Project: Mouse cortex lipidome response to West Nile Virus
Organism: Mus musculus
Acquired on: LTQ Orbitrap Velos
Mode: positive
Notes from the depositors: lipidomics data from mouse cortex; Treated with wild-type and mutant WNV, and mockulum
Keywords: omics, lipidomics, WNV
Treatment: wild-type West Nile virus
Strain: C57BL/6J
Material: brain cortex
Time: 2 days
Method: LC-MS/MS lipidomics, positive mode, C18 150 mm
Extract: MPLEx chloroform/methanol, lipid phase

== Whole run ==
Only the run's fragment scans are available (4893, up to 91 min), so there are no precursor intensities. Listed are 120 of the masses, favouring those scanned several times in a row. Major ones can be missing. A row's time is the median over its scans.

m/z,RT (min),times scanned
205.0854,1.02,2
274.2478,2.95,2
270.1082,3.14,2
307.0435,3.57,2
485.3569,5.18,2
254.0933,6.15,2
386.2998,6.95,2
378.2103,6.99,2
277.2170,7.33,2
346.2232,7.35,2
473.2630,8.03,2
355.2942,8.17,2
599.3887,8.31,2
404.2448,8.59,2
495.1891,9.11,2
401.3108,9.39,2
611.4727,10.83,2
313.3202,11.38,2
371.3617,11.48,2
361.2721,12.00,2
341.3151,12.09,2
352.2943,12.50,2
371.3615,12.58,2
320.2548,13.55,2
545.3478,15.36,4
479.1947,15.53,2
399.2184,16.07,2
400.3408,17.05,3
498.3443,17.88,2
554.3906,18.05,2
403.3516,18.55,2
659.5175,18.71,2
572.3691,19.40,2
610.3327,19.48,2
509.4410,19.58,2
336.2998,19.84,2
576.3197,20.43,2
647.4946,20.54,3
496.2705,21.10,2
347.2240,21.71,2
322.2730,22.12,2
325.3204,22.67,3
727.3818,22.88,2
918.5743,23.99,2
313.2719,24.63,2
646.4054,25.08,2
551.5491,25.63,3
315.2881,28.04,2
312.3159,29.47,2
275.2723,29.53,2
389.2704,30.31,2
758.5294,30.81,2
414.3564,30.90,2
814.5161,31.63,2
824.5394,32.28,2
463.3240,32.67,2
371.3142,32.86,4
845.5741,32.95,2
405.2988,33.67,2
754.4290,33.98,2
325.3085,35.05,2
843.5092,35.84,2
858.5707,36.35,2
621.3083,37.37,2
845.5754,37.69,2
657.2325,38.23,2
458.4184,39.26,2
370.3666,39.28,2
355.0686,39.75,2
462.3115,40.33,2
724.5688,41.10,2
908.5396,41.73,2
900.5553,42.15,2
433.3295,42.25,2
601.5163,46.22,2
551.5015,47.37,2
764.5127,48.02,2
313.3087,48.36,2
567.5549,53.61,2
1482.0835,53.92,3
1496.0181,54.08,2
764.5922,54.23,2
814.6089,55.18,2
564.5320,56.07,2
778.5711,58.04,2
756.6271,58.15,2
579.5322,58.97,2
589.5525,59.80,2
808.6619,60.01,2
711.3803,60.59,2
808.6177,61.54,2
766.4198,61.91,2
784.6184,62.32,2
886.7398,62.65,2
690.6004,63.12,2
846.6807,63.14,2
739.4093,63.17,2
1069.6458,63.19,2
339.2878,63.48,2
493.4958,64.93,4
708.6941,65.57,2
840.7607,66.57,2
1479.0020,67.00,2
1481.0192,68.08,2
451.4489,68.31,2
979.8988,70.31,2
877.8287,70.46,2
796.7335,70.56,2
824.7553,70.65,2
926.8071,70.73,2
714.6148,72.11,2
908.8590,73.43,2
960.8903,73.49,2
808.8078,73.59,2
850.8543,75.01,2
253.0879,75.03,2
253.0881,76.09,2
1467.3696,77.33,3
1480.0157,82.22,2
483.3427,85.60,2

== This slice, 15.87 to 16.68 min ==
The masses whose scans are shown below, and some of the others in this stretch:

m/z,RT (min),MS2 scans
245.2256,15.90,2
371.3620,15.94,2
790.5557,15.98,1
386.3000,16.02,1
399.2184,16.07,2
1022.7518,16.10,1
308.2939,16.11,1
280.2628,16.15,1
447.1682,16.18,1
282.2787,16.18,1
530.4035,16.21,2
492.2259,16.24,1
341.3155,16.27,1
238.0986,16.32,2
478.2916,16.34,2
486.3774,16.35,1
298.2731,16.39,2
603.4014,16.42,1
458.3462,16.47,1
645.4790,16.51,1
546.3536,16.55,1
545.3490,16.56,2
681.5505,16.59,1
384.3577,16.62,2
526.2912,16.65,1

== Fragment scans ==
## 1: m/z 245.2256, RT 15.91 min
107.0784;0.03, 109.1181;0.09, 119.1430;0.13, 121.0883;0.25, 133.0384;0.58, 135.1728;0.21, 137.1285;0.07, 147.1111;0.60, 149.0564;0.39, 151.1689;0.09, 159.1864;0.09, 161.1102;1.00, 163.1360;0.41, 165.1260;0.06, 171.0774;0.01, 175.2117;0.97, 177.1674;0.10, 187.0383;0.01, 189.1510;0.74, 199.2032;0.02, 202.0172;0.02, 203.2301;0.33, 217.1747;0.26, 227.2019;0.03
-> The ion is C18H29+. A better scan would help confirm this. Some main peaks are unassigned, so the spectrum may be mixed.

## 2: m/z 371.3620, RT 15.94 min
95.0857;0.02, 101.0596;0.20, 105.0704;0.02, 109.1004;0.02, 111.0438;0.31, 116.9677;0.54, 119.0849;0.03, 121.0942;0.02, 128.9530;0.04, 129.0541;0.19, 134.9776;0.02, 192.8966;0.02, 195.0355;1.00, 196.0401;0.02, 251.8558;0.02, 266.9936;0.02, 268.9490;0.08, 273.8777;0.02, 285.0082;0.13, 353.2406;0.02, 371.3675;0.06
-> Low-mass fragments fit 111.0438 C6H7O2+, 101.0596 C5H9O2+.

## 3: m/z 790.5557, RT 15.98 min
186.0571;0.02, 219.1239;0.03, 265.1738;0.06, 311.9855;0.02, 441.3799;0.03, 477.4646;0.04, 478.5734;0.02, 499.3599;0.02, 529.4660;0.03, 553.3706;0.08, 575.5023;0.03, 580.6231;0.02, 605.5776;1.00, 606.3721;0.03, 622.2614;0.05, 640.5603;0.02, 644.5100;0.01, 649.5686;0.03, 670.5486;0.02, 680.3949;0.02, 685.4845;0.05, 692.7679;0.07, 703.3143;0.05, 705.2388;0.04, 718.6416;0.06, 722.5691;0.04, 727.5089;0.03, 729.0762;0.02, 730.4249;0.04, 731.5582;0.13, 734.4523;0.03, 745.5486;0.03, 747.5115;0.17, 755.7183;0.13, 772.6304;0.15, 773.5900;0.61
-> Best ion formula, uncertain: C42H81NO10P+. Class: Glycerophospholipids.
Annotated peaks: 731.5582 C41H80O8P+ (loss of CHNO2)

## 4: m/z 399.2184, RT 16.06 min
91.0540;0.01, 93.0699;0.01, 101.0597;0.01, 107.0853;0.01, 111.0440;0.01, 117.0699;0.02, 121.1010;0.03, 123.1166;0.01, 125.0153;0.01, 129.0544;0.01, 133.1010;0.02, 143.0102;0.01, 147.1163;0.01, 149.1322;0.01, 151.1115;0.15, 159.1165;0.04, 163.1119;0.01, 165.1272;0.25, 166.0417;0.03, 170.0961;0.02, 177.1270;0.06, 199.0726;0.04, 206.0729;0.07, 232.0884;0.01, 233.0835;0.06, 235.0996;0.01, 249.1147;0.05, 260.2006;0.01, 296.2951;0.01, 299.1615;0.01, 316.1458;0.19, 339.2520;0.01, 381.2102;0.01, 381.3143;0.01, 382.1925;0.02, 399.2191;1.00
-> Formula candidates: C24H32ClN2O+ 0.64. The first would be C24H31ClN2O as [M+H]+. If C24H32ClN2O+: fragments: 382.1925 C24H29ClNO+, 316.1458 C19H23ClNO+, 260.2006 C17H26NO+, 249.1147 C14H18ClN2+, 233.0835 C13H14ClN2+, 232.0884 C14H15ClN+, 206.0729 C12H13ClN+, 177.1270 C12H17O+, 170.0961 C12H12N+, 166.0417 C9H9ClN+, 165.1272 C11H17O+, 163.1119 C11H15O+, 159.1165 C12H15+, 151.1115 C10H15O+, 133.1010 C10H13+, 123.1166 C9H15+, 121.1010 C9H13+, 117.0699 C9H9+, 107.0853 C8H11+, 93.0699 C7H9+, 91.0540 C7H7+.

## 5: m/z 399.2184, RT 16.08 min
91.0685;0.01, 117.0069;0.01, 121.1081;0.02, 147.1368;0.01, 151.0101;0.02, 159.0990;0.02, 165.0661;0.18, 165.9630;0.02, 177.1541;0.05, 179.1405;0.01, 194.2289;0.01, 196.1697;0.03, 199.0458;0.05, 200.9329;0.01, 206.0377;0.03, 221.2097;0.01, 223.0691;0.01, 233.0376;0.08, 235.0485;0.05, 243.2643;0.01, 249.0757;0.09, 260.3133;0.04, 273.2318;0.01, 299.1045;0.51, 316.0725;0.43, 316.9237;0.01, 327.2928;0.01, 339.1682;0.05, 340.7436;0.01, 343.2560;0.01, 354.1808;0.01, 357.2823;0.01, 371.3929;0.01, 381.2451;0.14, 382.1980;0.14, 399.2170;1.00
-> Tentatively Benperidol, O=C(CCCN1CCC(n2c(=O)[nH]c3ccccc32)CC1)c1ccc(F)cc1 (C22H24FN3O2, [M+NH4]+).

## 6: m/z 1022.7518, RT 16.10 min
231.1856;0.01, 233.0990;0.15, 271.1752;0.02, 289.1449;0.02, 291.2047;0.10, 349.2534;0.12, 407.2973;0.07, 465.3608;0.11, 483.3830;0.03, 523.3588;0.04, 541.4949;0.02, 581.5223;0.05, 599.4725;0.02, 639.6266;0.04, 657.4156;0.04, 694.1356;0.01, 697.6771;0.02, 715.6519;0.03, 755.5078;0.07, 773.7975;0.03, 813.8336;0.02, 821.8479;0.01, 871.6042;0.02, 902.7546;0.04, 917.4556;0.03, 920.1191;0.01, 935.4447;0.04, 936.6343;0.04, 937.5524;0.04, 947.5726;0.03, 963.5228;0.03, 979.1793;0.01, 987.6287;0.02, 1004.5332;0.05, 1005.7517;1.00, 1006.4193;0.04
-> Best ion formula, uncertain: C51H108NO18+. A better scan would help confirm this.

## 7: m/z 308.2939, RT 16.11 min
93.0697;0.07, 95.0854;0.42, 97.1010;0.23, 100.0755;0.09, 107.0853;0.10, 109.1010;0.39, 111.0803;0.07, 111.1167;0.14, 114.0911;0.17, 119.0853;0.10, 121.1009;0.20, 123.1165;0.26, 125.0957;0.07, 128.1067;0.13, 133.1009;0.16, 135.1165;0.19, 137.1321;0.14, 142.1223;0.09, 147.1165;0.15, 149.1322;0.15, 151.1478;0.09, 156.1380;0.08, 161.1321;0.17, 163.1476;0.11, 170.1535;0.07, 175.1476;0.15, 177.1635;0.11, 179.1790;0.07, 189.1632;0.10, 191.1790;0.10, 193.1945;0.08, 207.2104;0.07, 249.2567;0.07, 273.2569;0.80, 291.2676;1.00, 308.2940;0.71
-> Likely the lipid FA 20:2 amide (C20H37NO, [M+H]+).
Annotated peaks: 308.2940 precursor; 291.2676 C20H35O+ (loss of NH3); 273.2569 C20H33+ (loss of H2O + NH3); 249.2567 C18H33+ (loss of C2H5NO); 207.2104 C15H27+; 193.1945 C14H25+; 191.1790 C14H23+; 179.1790 C13H23+; 177.1635 C13H21+; 170.1535 C10H20NO+; 163.1476 C12H19+; 161.1321 C12H17+; 156.1380 C9H18NO+; 151.1478 C11H19+; 149.1322 C11H17+; 147.1165 C11H15+; 142.1223 C8H16NO+; 137.1321 C10H17+; 135.1165 C10H15+; 133.1009 C10H13+; 128.1067 C7H14NO+; 125.0957 C8H13O+; 123.1165 C9H15+; 121.1009 C9H13+; 119.0853 C9H11+; 114.0911 C6H12NO+; 111.1167 C8H15+; 111.0803 C7H11O+; 109.1010 C8H13+; 107.0853 C8H11+; 100.0755 C5H10NO+; 97.1010 C7H13+; 95.0854 C7H11+; 93.0697 C7H9+

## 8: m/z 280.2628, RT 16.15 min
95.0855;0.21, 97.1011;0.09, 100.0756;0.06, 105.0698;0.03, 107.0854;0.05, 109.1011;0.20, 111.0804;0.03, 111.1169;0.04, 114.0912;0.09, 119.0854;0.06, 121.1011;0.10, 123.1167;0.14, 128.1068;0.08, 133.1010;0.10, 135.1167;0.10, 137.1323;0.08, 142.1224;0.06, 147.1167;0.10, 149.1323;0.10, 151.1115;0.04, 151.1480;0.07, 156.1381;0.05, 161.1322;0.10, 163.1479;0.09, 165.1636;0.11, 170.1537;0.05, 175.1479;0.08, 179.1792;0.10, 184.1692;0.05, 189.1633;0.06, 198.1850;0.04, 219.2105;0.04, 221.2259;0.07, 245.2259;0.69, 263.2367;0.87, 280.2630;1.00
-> Tentatively the lipid FA 18:2 amide (C18H33NO, [M+H]+).
Annotated peaks: 280.2630 precursor; 263.2367 C18H31O+ (loss of NH3); 245.2259 C18H29+ (loss of H2O + NH3); 221.2259 C16H29+ (loss of C2H5NO); 219.2105 C16H27+ (loss of C2H7NO); 198.1850 C12H24NO+ (loss of C6H10); 184.1692 C11H22NO+ (loss of C7H12); 179.1792 C13H23+; 170.1537 C10H20NO+; 165.1636 C12H21+; 163.1479 C12H19+; 156.1381 C9H18NO+; 151.1480 C11H19+; 151.1115 C10H15O+; 149.1323 C11H17+; 147.1167 C11H15+; 142.1224 C8H16NO+; 137.1323 C10H17+; 135.1167 C10H15+; 133.1010 C10H13+; 128.1068 C7H14NO+; 123.1167 C9H15+; 121.1011 C9H13+; 119.0854 C9H11+; 114.0912 C6H12NO+; 111.1169 C8H15+; 111.0804 C7H11O+; 109.1011 C8H13+; 107.0854 C8H11+; 100.0756 C5H10NO+; 97.1011 C7H13+; 95.0855 C7H11+

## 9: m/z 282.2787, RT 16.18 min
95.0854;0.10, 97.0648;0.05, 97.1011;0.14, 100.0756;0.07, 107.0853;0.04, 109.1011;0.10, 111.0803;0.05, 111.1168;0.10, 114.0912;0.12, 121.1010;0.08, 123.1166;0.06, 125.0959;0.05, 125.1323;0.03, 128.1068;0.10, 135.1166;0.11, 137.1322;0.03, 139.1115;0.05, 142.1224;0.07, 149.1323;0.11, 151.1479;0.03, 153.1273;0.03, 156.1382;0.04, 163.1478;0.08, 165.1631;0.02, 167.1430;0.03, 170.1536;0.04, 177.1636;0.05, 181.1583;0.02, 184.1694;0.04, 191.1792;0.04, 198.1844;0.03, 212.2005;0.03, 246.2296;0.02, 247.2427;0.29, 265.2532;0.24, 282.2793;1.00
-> Tentatively the lipid FA 18:1 amide (C18H35NO, [M+H]+).
Annotated peaks: 282.2793 precursor; 265.2532 C18H33O+ (loss of NH3); 247.2427 C18H31+ (loss of H2O + NH3); 212.2005 C13H26NO+ (loss of C5H10); 198.1844 C12H24NO+ (loss of C6H12); 184.1694 C11H22NO+ (loss of C7H14); 181.1583 C12H21O+; 170.1536 C10H20NO+; 167.1430 C11H19O+; 165.1631 C12H21+; 156.1382 C9H18NO+; 153.1273 C10H17O+; 151.1479 C11H19+; 149.1323 C11H17+; 142.1224 C8H16NO+; 139.1115 C9H15O+; 137.1322 C10H17+; 135.1166 C10H15+; 128.1068 C7H14NO+; 125.1323 C9H17+; 125.0959 C8H13O+; 123.1166 C9H15+; 121.1010 C9H13+; 114.0912 C6H12NO+; 111.1168 C8H15+; 111.0803 C7H11O+; 109.1011 C8H13+; 107.0853 C8H11+; 100.0756 C5H10NO+; 97.1011 C7H13+; 97.0648 C6H9O+; 95.0854 C7H11+

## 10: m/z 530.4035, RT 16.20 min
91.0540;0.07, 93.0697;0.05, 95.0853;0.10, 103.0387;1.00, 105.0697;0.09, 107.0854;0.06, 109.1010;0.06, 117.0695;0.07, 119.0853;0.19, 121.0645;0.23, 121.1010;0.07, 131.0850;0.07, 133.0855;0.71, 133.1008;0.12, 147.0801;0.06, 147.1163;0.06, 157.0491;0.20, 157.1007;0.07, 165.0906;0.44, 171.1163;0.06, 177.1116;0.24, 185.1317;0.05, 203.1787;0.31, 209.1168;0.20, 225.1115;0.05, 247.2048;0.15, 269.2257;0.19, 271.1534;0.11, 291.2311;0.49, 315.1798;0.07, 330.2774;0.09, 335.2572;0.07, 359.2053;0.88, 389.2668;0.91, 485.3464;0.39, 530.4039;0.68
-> Likely formula C29H52O7 ([M+NH4]+, ion C29H56NO7+).
Annotated peaks: 530.4039 precursor; 485.3464 C27H49O7+ (loss of C2H7N); 359.2053 C18H31O7+; 315.1798 C16H27O6+; 291.2311 C19H31O2+; 271.1534 C14H23O5+; 269.2257 C20H29+; 247.2048 C17H27O+; 225.1115 C12H17O4+; 209.1168 C12H17O3+; 203.1787 C15H23+; 185.1317 C14H17+; 171.1163 C13H15+; 165.0906 C10H13O2+; 157.1007 C12H13+; 157.0491 C7H9O4+; 147.1163 C11H15+; 147.0801 C10H11O+; 133.1008 C10H13+; 131.0850 C10H11+; 121.1010 C9H13+; 121.0645 C8H9O+; 119.0853 C9H11+; 117.0695 C9H9+; 109.1010 C8H13+; 107.0854 C8H11+; 105.0697 C8H9+; 103.0387 C4H7O3+; 95.0853 C7H11+; 93.0697 C7H9+; 91.0540 C7H7+
Possible structures for C29H52O7 [M+NH4]+ (probability): 0.07 CCCCCCCCCc1ccc(OCCOCCOCCOCCOCCOCCOCC)cc1; 0.03 CCCCCCCCCCCc1ccc(OCCOCCOCCOCCOCCOCCO)cc1 (in silico); 0.03 CC(C)OCCOCCOCCOCCOCCOCCOc1ccc(C(C)(C)CC(C)(C)C)cc1 (in silico); 0.87 other

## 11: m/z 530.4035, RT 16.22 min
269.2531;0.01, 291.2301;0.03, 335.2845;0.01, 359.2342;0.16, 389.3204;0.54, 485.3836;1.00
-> Best ion formula, uncertain: C29H56NO7+. A better scan would help confirm this.
Annotated peaks: 485.3836 C28H53O6+ (loss of CH3NO)

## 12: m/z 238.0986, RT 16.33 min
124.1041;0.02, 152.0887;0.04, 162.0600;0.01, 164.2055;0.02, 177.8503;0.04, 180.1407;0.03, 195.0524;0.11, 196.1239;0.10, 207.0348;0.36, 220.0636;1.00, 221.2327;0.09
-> The ion is C13H17ClNO+. Class: Benzene and substituted derivatives. A better scan would help confirm this.
Annotated peaks: 220.0636 C13H13ClO+•

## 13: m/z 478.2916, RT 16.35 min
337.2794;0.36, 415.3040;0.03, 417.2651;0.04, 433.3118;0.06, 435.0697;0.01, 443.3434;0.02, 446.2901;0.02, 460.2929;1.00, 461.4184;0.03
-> Best ion formula, uncertain: C23H45NO7P+.

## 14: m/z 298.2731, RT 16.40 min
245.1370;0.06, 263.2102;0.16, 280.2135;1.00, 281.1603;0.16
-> The ion is C18H36NO2+. Some main peaks are unassigned, so the spectrum may be mixed.

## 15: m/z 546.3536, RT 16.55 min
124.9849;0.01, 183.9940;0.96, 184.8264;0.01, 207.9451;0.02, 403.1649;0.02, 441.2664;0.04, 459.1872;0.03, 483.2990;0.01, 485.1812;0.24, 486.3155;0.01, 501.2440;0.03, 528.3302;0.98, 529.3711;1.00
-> The ion is C28H53NO7P+. A better scan would help confirm this. Some main peaks are unassigned, so the spectrum may be mixed.

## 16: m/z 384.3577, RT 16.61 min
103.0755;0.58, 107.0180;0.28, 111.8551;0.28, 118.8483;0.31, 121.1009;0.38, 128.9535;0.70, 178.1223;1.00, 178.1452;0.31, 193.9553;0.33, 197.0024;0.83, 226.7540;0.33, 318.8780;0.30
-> Best ion formula, uncertain: C22H46N3O2+. A better scan would help confirm this.

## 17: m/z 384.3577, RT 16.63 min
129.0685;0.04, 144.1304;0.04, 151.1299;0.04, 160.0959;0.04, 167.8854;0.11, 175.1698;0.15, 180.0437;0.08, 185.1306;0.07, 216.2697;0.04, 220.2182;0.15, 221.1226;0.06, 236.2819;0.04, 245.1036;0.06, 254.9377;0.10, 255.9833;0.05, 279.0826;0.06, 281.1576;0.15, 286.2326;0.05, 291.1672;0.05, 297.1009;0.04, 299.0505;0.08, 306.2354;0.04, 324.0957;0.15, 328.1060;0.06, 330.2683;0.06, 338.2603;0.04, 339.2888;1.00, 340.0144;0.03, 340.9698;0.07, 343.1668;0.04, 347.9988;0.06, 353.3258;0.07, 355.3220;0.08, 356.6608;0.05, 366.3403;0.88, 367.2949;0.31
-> Best ion formula, uncertain: C22H46N3O2+. A better scan would help confirm this.

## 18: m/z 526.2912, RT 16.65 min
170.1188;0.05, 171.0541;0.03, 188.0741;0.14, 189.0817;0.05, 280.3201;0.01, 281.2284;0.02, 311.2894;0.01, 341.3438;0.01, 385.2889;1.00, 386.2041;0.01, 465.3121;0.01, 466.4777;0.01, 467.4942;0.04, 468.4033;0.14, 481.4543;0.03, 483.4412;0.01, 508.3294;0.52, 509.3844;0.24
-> Likely the lipid LPE 22:6 (C27H44NO7P, [M+H]+). A better scan would help confirm this.

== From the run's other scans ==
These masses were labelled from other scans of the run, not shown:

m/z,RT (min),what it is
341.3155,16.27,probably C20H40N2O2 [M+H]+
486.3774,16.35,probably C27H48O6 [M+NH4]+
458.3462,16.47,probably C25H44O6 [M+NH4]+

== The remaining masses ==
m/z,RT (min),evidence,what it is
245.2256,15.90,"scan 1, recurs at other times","probably C18H29+ (the spectrum may be mixed) (perhaps background, or a peak's tail)"
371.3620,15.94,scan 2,unassigned
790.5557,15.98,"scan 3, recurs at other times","tentatively C42H81NO10P+ (perhaps background, or a peak's tail)"
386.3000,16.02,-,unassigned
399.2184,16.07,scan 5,"tentatively Benperidol, C22H24FN3O2 [M+NH4]+"
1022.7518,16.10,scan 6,tentatively C51H108NO18+
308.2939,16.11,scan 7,"likely FA 20:2 amide, C20H37NO [M+H]+"
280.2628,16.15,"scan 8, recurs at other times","tentatively FA 18:2 amide, C18H33NO [M+H]+, usually a lab contaminant (perhaps background, or a peak's tail)"
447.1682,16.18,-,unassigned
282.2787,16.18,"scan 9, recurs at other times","tentatively FA 18:1 amide, C18H35NO [M+H]+, usually a lab contaminant (perhaps background, or a peak's tail)"
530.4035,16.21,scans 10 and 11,probably C29H52O7 [M+NH4]+
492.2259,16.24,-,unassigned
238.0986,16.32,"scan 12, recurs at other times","probably C13H17ClNO+ (perhaps background, or a peak's tail)"
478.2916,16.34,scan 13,tentatively C23H45NO7P+
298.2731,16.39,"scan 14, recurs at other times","probably C18H36NO2+ (the spectrum may be mixed) (perhaps background, or a peak's tail)"
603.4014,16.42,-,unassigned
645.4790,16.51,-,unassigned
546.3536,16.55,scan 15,probably C28H53NO7P+ (the spectrum may be mixed)
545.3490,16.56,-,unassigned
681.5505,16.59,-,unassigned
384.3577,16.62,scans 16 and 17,tentatively C22H46N3O2+
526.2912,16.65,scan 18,"likely LPE 22:6, C27H44NO7P [M+H]+"